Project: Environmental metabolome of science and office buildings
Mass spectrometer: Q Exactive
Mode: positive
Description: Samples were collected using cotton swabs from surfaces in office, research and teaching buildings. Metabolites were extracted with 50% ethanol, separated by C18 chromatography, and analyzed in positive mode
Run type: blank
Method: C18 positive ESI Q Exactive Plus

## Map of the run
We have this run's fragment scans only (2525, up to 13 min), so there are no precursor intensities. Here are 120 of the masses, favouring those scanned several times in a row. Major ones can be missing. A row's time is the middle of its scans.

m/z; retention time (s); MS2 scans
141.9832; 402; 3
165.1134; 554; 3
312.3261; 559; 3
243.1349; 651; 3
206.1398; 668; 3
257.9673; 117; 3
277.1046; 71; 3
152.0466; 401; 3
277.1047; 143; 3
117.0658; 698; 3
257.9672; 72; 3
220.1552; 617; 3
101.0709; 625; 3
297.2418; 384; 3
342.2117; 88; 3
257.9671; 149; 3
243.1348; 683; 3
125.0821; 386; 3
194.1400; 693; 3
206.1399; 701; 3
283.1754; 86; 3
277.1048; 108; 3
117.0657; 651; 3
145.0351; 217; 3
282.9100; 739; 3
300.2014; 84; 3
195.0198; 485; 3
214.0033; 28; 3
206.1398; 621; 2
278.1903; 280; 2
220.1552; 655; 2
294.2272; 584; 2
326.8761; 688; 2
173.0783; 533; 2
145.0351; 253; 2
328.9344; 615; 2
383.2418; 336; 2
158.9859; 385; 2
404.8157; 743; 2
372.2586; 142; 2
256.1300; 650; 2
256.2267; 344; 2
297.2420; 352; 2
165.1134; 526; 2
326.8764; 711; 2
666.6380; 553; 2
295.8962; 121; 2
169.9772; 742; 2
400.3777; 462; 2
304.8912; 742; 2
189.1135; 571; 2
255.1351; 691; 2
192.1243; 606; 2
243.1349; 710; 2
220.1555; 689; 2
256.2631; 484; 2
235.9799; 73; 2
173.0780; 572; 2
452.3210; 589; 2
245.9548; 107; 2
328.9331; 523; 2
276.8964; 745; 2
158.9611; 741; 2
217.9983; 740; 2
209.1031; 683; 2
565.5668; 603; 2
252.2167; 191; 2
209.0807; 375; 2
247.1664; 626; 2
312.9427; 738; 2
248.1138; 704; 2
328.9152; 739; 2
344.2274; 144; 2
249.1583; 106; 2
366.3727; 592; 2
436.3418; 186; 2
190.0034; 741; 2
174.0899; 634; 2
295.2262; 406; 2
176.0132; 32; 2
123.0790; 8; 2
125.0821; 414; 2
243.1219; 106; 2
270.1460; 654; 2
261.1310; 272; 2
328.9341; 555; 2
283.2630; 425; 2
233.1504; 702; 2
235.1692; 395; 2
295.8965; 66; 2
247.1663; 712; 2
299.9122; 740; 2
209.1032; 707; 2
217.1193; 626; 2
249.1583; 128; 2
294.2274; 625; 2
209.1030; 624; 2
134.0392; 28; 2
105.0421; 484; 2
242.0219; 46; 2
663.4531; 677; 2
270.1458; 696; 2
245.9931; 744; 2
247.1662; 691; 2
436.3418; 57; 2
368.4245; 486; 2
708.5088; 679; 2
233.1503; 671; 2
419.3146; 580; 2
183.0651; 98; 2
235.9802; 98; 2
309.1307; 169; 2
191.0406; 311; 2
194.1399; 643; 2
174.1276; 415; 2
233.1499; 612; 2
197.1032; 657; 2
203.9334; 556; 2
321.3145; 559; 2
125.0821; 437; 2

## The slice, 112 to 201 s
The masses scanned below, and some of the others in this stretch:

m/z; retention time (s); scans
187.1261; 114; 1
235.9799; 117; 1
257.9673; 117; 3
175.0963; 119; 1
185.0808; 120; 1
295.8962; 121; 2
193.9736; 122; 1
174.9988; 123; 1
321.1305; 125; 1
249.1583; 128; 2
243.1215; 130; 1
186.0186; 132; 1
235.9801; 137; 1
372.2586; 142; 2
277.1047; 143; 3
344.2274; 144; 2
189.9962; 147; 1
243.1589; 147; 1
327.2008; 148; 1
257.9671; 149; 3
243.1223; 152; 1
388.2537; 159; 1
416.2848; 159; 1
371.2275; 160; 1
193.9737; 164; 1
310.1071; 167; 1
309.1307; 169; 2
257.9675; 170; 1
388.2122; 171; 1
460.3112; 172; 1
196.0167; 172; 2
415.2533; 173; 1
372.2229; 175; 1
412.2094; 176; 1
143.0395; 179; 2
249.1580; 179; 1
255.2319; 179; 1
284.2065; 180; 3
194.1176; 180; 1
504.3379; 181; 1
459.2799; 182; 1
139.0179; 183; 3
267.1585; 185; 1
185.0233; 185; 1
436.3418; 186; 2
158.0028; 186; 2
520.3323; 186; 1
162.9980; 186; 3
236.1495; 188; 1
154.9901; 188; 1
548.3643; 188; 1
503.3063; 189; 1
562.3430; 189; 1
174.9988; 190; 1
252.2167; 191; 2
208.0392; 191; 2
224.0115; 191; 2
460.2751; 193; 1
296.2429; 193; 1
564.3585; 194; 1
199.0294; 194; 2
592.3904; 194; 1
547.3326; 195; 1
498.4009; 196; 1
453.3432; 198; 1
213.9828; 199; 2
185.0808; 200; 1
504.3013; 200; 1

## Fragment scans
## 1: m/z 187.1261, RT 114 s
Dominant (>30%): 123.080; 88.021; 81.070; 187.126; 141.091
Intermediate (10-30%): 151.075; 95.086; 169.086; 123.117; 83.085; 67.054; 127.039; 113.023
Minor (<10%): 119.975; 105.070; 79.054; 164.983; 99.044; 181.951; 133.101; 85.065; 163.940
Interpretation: Best ion formula, uncertain: C9H19N2S+.

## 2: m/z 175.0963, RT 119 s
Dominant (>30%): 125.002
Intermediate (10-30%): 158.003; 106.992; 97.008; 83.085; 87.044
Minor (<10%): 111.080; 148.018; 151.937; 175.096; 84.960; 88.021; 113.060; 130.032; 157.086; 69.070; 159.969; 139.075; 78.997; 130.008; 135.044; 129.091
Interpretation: Best ion formula, uncertain: C8H15O4+. Much of the strong signal is not assigned to this ion.

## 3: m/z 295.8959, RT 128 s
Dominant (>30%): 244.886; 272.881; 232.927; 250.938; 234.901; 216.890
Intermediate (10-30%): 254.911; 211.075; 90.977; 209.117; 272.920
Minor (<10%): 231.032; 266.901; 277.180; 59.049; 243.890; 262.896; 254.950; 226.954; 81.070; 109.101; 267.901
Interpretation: Reads as inorganic or metal-containing ion. (p = 0.80)

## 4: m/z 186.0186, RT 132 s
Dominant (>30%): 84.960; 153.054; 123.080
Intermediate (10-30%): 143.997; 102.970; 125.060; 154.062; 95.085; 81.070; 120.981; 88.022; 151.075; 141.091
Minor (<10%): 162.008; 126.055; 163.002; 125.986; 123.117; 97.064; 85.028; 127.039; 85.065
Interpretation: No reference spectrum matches. Formula: undetermined.

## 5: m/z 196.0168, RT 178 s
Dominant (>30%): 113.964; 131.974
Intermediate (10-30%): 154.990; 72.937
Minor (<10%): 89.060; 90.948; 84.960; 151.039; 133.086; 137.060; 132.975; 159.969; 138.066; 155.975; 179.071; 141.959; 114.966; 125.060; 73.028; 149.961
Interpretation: Reads as inorganic or metal-containing ion. (p = 0.80)

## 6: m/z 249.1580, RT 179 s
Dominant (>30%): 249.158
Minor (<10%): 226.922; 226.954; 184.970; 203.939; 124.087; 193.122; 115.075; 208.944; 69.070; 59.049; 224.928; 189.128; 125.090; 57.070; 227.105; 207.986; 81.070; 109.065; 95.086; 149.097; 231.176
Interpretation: Best ion formula, uncertain: C12H22N2NaO2+. This ion alone may not settle the call.

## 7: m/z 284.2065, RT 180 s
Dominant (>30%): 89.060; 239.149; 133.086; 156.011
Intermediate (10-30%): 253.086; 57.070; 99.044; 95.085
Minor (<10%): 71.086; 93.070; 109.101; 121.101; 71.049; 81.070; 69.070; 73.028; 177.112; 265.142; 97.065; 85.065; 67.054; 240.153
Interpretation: C12H30NO6+; most likely C12H26O6 as [M+NH4]+. No structure assigned. (p = 0.78).
Peak formulas, by exact mass:
- m/z 239.149 C10H23O6+ loss of C2H7N
- m/z 133.086 C6H13O3+
- m/z 121.101 C9H13+
- m/z 109.101 C8H13+
- m/z 99.044 C5H7O2+
- m/z 97.065 C6H9O+
- m/z 95.085 C7H11+
- m/z 93.070 C7H9+
- m/z 89.060 C4H9O2+
- m/z 85.065 C5H9O+
- m/z 81.070 C6H9+
- m/z 73.028 C3H5O2+
- m/z 71.086 C5H11+
- m/z 71.049 C4H7O+
- m/z 69.070 C5H9+
- m/z 67.054 C5H7+
- m/z 57.070 C4H9+

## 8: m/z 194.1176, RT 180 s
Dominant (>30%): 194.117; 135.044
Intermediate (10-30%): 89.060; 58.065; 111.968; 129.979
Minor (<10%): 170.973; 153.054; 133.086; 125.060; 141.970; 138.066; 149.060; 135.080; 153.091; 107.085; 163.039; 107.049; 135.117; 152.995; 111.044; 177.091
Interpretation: C11H16NO2+; most likely C11H15NO2 as [M+H]+. No structure assigned. (p = 0.83).
Structure candidates for C11H15NO2 [M+H]+, most likely first:
- 4-[2-(methylamino)propyl]benzoic acid, CNC(C)Cc1ccc(C(=O)O)cc1, p=0.19
- none of these, p=0.81
Peak formulas, by exact mass:
- m/z 194.117 C11H16NO2+ precursor
- m/z 177.091 C11H13O2+ loss of NH3
- m/z 153.091 C9H13O2+ loss of C2H3N
- m/z 149.060 C9H9O2+ loss of C2H7N
- m/z 135.117 C10H15+ loss of CHNO2
- m/z 135.080 C9H11O+ loss of C2H5NO
- m/z 135.044 C8H7O2+ loss of C3H9N
- m/z 125.060 C7H9O2+ loss of C4H7N
- m/z 111.044 C6H7O2+ loss of C5H9N
- m/z 107.085 C8H11+ loss of C3H5NO2
- m/z 107.049 C7H7O+ loss of C4H9NO
- m/z 58.065 C3H8N+ loss of C8H8O2

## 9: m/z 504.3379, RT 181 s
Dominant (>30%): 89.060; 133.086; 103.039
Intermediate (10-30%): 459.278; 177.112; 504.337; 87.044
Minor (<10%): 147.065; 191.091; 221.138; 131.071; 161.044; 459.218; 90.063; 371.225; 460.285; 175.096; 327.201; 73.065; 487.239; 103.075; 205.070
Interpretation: C22H50NO11+; most likely C22H46O11 as [M+NH4]+. No structure assigned. (p = 0.76).
Peak formulas, by exact mass:
- m/z 504.337 C22H50NO11+ precursor
- m/z 459.278 C20H43O11+ loss of C2H7N
- m/z 221.138 C10H21O5+
- m/z 191.091 C8H15O5+
- m/z 177.112 C8H17O4+
- m/z 147.065 C6H11O4+
- m/z 133.086 C6H13O3+
- m/z 103.039 C4H7O3+
- m/z 89.060 C4H9O2+
- m/z 87.044 C4H7O2+

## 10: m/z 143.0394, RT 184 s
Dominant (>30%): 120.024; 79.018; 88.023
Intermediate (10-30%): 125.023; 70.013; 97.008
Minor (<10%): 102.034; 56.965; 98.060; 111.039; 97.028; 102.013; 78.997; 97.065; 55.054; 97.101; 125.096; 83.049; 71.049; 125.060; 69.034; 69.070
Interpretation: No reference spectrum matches. Formula: undetermined. Low-mass fragments fit 98.060 C5H8NO+.

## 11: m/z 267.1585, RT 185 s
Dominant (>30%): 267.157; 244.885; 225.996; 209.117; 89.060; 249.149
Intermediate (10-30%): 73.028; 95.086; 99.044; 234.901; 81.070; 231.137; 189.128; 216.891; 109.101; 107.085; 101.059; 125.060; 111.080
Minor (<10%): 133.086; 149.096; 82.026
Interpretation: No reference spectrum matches. Formula: undetermined. Losses from the precursor: H2O to 249.149, 2 H2O to 231.137. Low-mass fragments fit 149.096 C10H13O+, 133.086 C6H13O3+, 125.060 C7H9O2+, 111.080 C7H11O+, 109.101 C8H13+, 107.085 C8H11+, 101.059 C5H9O2+, 99.044 C5H7O2+, 95.086 C7H11+, 89.060 C4H9O2+, 81.070 C6H9+, 73.028 C3H5O2+. Commonly read as 133.086 (polyethylene glycol unit), 89.060 (polyethylene glycol unit), though other structures fit.

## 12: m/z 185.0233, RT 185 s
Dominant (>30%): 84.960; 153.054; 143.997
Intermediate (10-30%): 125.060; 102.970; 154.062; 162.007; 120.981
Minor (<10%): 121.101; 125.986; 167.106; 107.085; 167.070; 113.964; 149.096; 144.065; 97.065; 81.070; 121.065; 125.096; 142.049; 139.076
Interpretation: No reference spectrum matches. Formula: undetermined.

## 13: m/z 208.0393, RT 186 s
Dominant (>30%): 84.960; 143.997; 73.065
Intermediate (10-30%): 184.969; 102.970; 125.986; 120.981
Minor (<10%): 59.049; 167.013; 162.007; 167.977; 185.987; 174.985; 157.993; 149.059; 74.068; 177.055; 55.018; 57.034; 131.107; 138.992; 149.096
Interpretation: Likely calcium adduct ion: CaC7H10N3O2+. (p = 0.66)

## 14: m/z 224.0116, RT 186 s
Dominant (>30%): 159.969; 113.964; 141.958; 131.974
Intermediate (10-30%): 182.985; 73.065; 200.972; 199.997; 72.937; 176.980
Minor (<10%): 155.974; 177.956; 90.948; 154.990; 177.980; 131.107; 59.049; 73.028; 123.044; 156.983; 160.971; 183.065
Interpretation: Reads as inorganic or metal-containing ion. (p = 0.80)

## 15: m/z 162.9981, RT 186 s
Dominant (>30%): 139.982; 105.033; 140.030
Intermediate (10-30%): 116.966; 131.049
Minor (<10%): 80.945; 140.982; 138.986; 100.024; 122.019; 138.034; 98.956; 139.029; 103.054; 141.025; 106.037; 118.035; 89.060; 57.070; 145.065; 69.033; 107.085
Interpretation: Reads as inorganic or metal-containing ion. A better scan would help confirm this. (p = 0.78)

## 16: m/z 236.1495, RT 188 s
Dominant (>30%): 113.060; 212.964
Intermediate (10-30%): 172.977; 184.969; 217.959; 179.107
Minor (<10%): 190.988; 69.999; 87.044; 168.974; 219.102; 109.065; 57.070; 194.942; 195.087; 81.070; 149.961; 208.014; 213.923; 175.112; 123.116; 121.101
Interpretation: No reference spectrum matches. Formula: undetermined. Low-mass fragments fit 87.044 C4H7O2+.

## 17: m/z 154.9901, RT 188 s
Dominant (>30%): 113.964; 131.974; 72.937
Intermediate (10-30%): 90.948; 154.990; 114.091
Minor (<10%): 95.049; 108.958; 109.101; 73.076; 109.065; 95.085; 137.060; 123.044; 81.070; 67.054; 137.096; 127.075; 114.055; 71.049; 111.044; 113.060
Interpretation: Reads as inorganic or metal-containing ion. (p = 0.80)

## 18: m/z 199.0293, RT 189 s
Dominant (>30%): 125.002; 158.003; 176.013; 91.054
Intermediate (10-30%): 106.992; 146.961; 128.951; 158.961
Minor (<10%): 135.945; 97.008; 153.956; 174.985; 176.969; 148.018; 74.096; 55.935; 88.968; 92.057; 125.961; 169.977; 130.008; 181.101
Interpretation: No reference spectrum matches. Formula: undetermined.

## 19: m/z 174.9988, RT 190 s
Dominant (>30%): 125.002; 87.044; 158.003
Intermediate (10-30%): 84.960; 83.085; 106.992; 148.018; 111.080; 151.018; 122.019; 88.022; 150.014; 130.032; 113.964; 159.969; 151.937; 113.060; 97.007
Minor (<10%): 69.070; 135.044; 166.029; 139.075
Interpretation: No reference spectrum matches. Formula: undetermined.

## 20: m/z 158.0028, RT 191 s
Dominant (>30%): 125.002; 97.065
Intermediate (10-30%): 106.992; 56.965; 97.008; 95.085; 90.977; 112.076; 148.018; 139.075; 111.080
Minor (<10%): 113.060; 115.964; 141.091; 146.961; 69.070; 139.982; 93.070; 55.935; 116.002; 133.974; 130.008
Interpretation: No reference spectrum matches. Formula: undetermined.

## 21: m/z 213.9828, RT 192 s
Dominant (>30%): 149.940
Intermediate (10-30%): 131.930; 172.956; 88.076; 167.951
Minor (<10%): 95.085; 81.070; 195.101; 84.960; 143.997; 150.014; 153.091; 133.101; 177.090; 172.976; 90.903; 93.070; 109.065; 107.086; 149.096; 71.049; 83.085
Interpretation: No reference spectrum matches. Formula: undetermined.

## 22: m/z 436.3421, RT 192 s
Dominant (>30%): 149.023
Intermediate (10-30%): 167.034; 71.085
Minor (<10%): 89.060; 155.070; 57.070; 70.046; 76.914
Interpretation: C26H46NO4+; most likely C26H42O4 as [M+NH4]+. No structure assigned. (p = 0.92). Likely class: Benzene and substituted derivatives.
Structure candidates for C26H42O4 [M+NH4]+, most likely first:
- Dinonyl phthalate, CCCCCCCCCOC(=O)c1ccccc1C(=O)OCCCCCCCCC, p=0.11
- Octyl decyl phthalate, CCCCCCCCCCOC(=O)c1ccccc1C(=O)OCCCCCCCC, p=0.05
- 1-O-heptyl 2-O-undecyl benzene-1,2-dicarboxylate, CCCCCCCCCCCOC(=O)c1ccccc1C(=O)OCCCCCCC, p=0.04
- bis(2-ethylheptyl) benzene-1,2-dicarboxylate, CCCCCC(CC)COC(=O)c1ccccc1C(=O)OCC(CC)CCCCC, p=0.03
- none of these, p=0.77
Peak formulas, by exact mass:
- m/z 167.034 C8H7O4+
- m/z 155.070 C8H11O3+
- m/z 149.023 C8H5O3+
- m/z 71.085 C5H11+
- m/z 57.070 C4H9+

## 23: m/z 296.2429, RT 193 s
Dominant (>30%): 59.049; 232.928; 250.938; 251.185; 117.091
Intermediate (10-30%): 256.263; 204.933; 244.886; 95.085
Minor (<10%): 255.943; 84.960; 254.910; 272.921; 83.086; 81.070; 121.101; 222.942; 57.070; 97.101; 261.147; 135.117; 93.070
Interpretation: C14H34NO5+; most likely C14H30O5 as [M+NH4]+. No structure assigned. Much of the strong signal is not assigned to this ion.

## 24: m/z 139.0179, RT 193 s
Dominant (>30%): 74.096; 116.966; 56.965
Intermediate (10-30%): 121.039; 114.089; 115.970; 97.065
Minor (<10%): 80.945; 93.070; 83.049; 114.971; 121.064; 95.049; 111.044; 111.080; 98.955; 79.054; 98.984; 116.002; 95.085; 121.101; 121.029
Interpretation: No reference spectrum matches. Formula: undetermined.

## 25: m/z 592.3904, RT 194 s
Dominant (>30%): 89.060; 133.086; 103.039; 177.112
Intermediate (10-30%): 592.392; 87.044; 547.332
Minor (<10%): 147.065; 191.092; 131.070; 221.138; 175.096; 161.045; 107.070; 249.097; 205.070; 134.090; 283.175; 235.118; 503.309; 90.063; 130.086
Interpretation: C26H58NO13+; most likely C26H54O13 as [M+NH4]+. No structure assigned. (p = 0.75). Likely class: Organooxygen compounds.
Structure candidates for C26H54O13 [M+NH4]+, most likely first:
- CCOCCOCCOCCOCCOCCOCCOCCOCCOCCOCCOCCOCCO, p=0.43
- OCCOCCOCCOCCOCCOCCCCOCCOCCOCCOCCOCCOCCO, p=0.05
- none of these, p=0.52
Peak formulas, by exact mass:
- m/z 592.392 C26H58NO13+ precursor
- m/z 547.332 C24H51O13+ loss of C2H7N
- m/z 221.138 C10H21O5+
- m/z 191.092 C8H15O5+
- m/z 177.112 C8H17O4+
- m/z 175.096 C8H15O4+
- m/z 147.065 C6H11O4+
- m/z 133.086 C6H13O3+
- m/z 131.070 C6H11O3+
- m/z 103.039 C4H7O3+
- m/z 89.060 C4H9O2+
- m/z 87.044 C4H7O2+

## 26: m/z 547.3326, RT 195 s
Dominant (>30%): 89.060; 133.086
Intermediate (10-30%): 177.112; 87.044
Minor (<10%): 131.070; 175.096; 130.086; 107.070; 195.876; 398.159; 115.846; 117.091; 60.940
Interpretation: [M+H]+ of C24H50O13, probably dodecaethylene glycol, OCCOCCOCCOCCOCCOCCOCCOCCOCCOCCOCCOCCO. (p = 0.84). Likely class: Organooxygen compounds.
Structure candidates for C24H50O13 [M+H]+, most likely first:
- dodecaethylene glycol, OCCOCCOCCOCCOCCOCCOCCOCCOCCOCCOCCOCCO, p=0.84
- none of these, p=0.16
Peak formulas, by exact mass:
- m/z 177.112 C8H17O4+ from *CCOCCOCCOCCO
- m/z 133.086 C6H13O3+ from *CCOCCOCCO
- m/z 131.070 C6H11O3+
- m/z 89.060 C4H9O2+ from *CCOCCO
- m/z 87.044 C4H7O2+

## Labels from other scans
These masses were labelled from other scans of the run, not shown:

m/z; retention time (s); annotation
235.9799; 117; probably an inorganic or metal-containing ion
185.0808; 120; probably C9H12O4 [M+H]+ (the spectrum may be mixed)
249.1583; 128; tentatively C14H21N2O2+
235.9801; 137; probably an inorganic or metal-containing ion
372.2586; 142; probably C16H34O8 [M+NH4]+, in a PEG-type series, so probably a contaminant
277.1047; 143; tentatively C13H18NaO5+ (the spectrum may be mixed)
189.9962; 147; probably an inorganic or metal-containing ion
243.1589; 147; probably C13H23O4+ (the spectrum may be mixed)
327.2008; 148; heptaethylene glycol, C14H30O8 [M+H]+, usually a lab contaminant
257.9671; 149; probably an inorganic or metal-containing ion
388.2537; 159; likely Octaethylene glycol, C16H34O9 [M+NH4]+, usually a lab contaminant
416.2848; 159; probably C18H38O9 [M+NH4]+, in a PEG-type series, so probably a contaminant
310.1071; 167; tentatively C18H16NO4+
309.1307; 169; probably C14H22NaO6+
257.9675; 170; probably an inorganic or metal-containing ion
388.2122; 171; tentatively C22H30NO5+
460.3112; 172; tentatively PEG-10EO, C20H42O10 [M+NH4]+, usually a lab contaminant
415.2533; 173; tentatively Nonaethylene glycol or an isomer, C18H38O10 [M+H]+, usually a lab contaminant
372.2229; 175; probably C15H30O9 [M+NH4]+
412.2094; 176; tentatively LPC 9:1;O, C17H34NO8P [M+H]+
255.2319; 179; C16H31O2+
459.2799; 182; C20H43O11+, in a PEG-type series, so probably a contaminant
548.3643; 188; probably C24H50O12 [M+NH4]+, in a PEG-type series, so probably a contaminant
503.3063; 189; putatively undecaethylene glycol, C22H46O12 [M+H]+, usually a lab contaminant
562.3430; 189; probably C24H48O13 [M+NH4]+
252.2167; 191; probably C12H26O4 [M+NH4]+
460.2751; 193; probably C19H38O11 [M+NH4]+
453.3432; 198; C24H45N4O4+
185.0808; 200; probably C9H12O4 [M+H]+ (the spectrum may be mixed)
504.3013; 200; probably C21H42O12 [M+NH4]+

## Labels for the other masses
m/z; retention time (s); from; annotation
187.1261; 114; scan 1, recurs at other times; tentatively C9H19N2S+ (perhaps background, or a peak's tail)
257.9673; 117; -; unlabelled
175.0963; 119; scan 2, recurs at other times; tentatively C8H15O4+ (the spectrum may be mixed) (perhaps background, or a peak's tail)
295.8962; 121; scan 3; probably an inorganic or metal-containing ion
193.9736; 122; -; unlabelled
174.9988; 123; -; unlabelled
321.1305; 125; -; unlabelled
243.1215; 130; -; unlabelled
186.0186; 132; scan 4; unlabelled
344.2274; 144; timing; probably [M+NH4]+ of the molecule that gives 327.2008 (heptaethylene glycol), usually a lab contaminant
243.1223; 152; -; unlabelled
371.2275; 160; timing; probably [M+H]+ of the molecule that gives 388.2537 (likely Octaethylene glycol), usually a lab contaminant
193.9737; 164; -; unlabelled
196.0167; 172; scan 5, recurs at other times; probably an inorganic or metal-containing ion (perhaps background, or a peak's tail)
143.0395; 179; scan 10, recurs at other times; unlabelled (perhaps background, or a peak's tail)
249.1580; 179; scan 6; tentatively C12H22N2NaO2+
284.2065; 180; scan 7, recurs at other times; probably C12H26O6 [M+NH4]+ (perhaps background, or a peak's tail)
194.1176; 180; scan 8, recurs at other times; probably C11H15NO2 [M+H]+ (perhaps background, or a peak's tail)
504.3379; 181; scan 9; probably C22H46O11 [M+NH4]+, in a PEG-type series, so probably a contaminant
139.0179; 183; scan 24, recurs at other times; unlabelled (perhaps background, or a peak's tail)
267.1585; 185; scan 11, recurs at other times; unlabelled (perhaps background, or a peak's tail)
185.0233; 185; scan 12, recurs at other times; unlabelled (perhaps background, or a peak's tail)
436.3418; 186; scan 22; probably C26H42O4 [M+NH4]+
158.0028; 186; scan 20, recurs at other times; unlabelled (perhaps background, or a peak's tail)
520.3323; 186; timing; probably [M+NH4]+ of the molecule that gives 503.3063 (putatively undecaethylene glycol), usually a lab contaminant
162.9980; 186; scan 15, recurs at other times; probably an inorganic or metal-containing ion (perhaps background, or a peak's tail)
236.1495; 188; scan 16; unlabelled
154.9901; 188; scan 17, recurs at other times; probably an inorganic or metal-containing ion (perhaps background, or a peak's tail)
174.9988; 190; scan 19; unlabelled
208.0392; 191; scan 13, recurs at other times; probably a calcium adduct ion (perhaps background, or a peak's tail)
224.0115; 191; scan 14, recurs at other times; probably an inorganic or metal-containing ion (perhaps background, or a peak's tail)
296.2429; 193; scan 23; probably C14H30O5 [M+NH4]+ (the spectrum may be mixed)
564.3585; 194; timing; probably [M+NH4]+ of the molecule that gives 547.3326 (likely dodecaethylene glycol), usually a lab contaminant
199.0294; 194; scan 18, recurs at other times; unlabelled (perhaps background, or a peak's tail)
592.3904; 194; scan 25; probably C26H54O13 [M+NH4]+, in a PEG-type series, so probably a contaminant
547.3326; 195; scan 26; likely dodecaethylene glycol, C24H50O13 [M+H]+, usually a lab contaminant
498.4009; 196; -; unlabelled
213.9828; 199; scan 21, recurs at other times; unlabelled (perhaps background, or a peak's tail)

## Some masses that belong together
- At 148 s, 2 masses probably come from one molecule, heptaethylene glycol (C14H30O8), usually a lab contaminant: 327.2008 [M+H]+ and 344.2274 [M+NH4]+.
- At 159 s, 2 masses probably come from one molecule, likely Octaethylene glycol (C16H34O9), usually a lab contaminant: 388.2537 [M+NH4]+ and 371.2275 [M+H]+.
- At 189 s, 2 masses probably come from one molecule, putatively undecaethylene glycol (C22H46O12), usually a lab contaminant: 503.3063 [M+H]+ and 520.3323 [M+NH4]+.
- At 195 s, 2 masses probably come from one molecule, likely dodecaethylene glycol (C24H50O13), usually a lab contaminant: 547.3326 [M+H]+ and 564.3585 [M+NH4]+.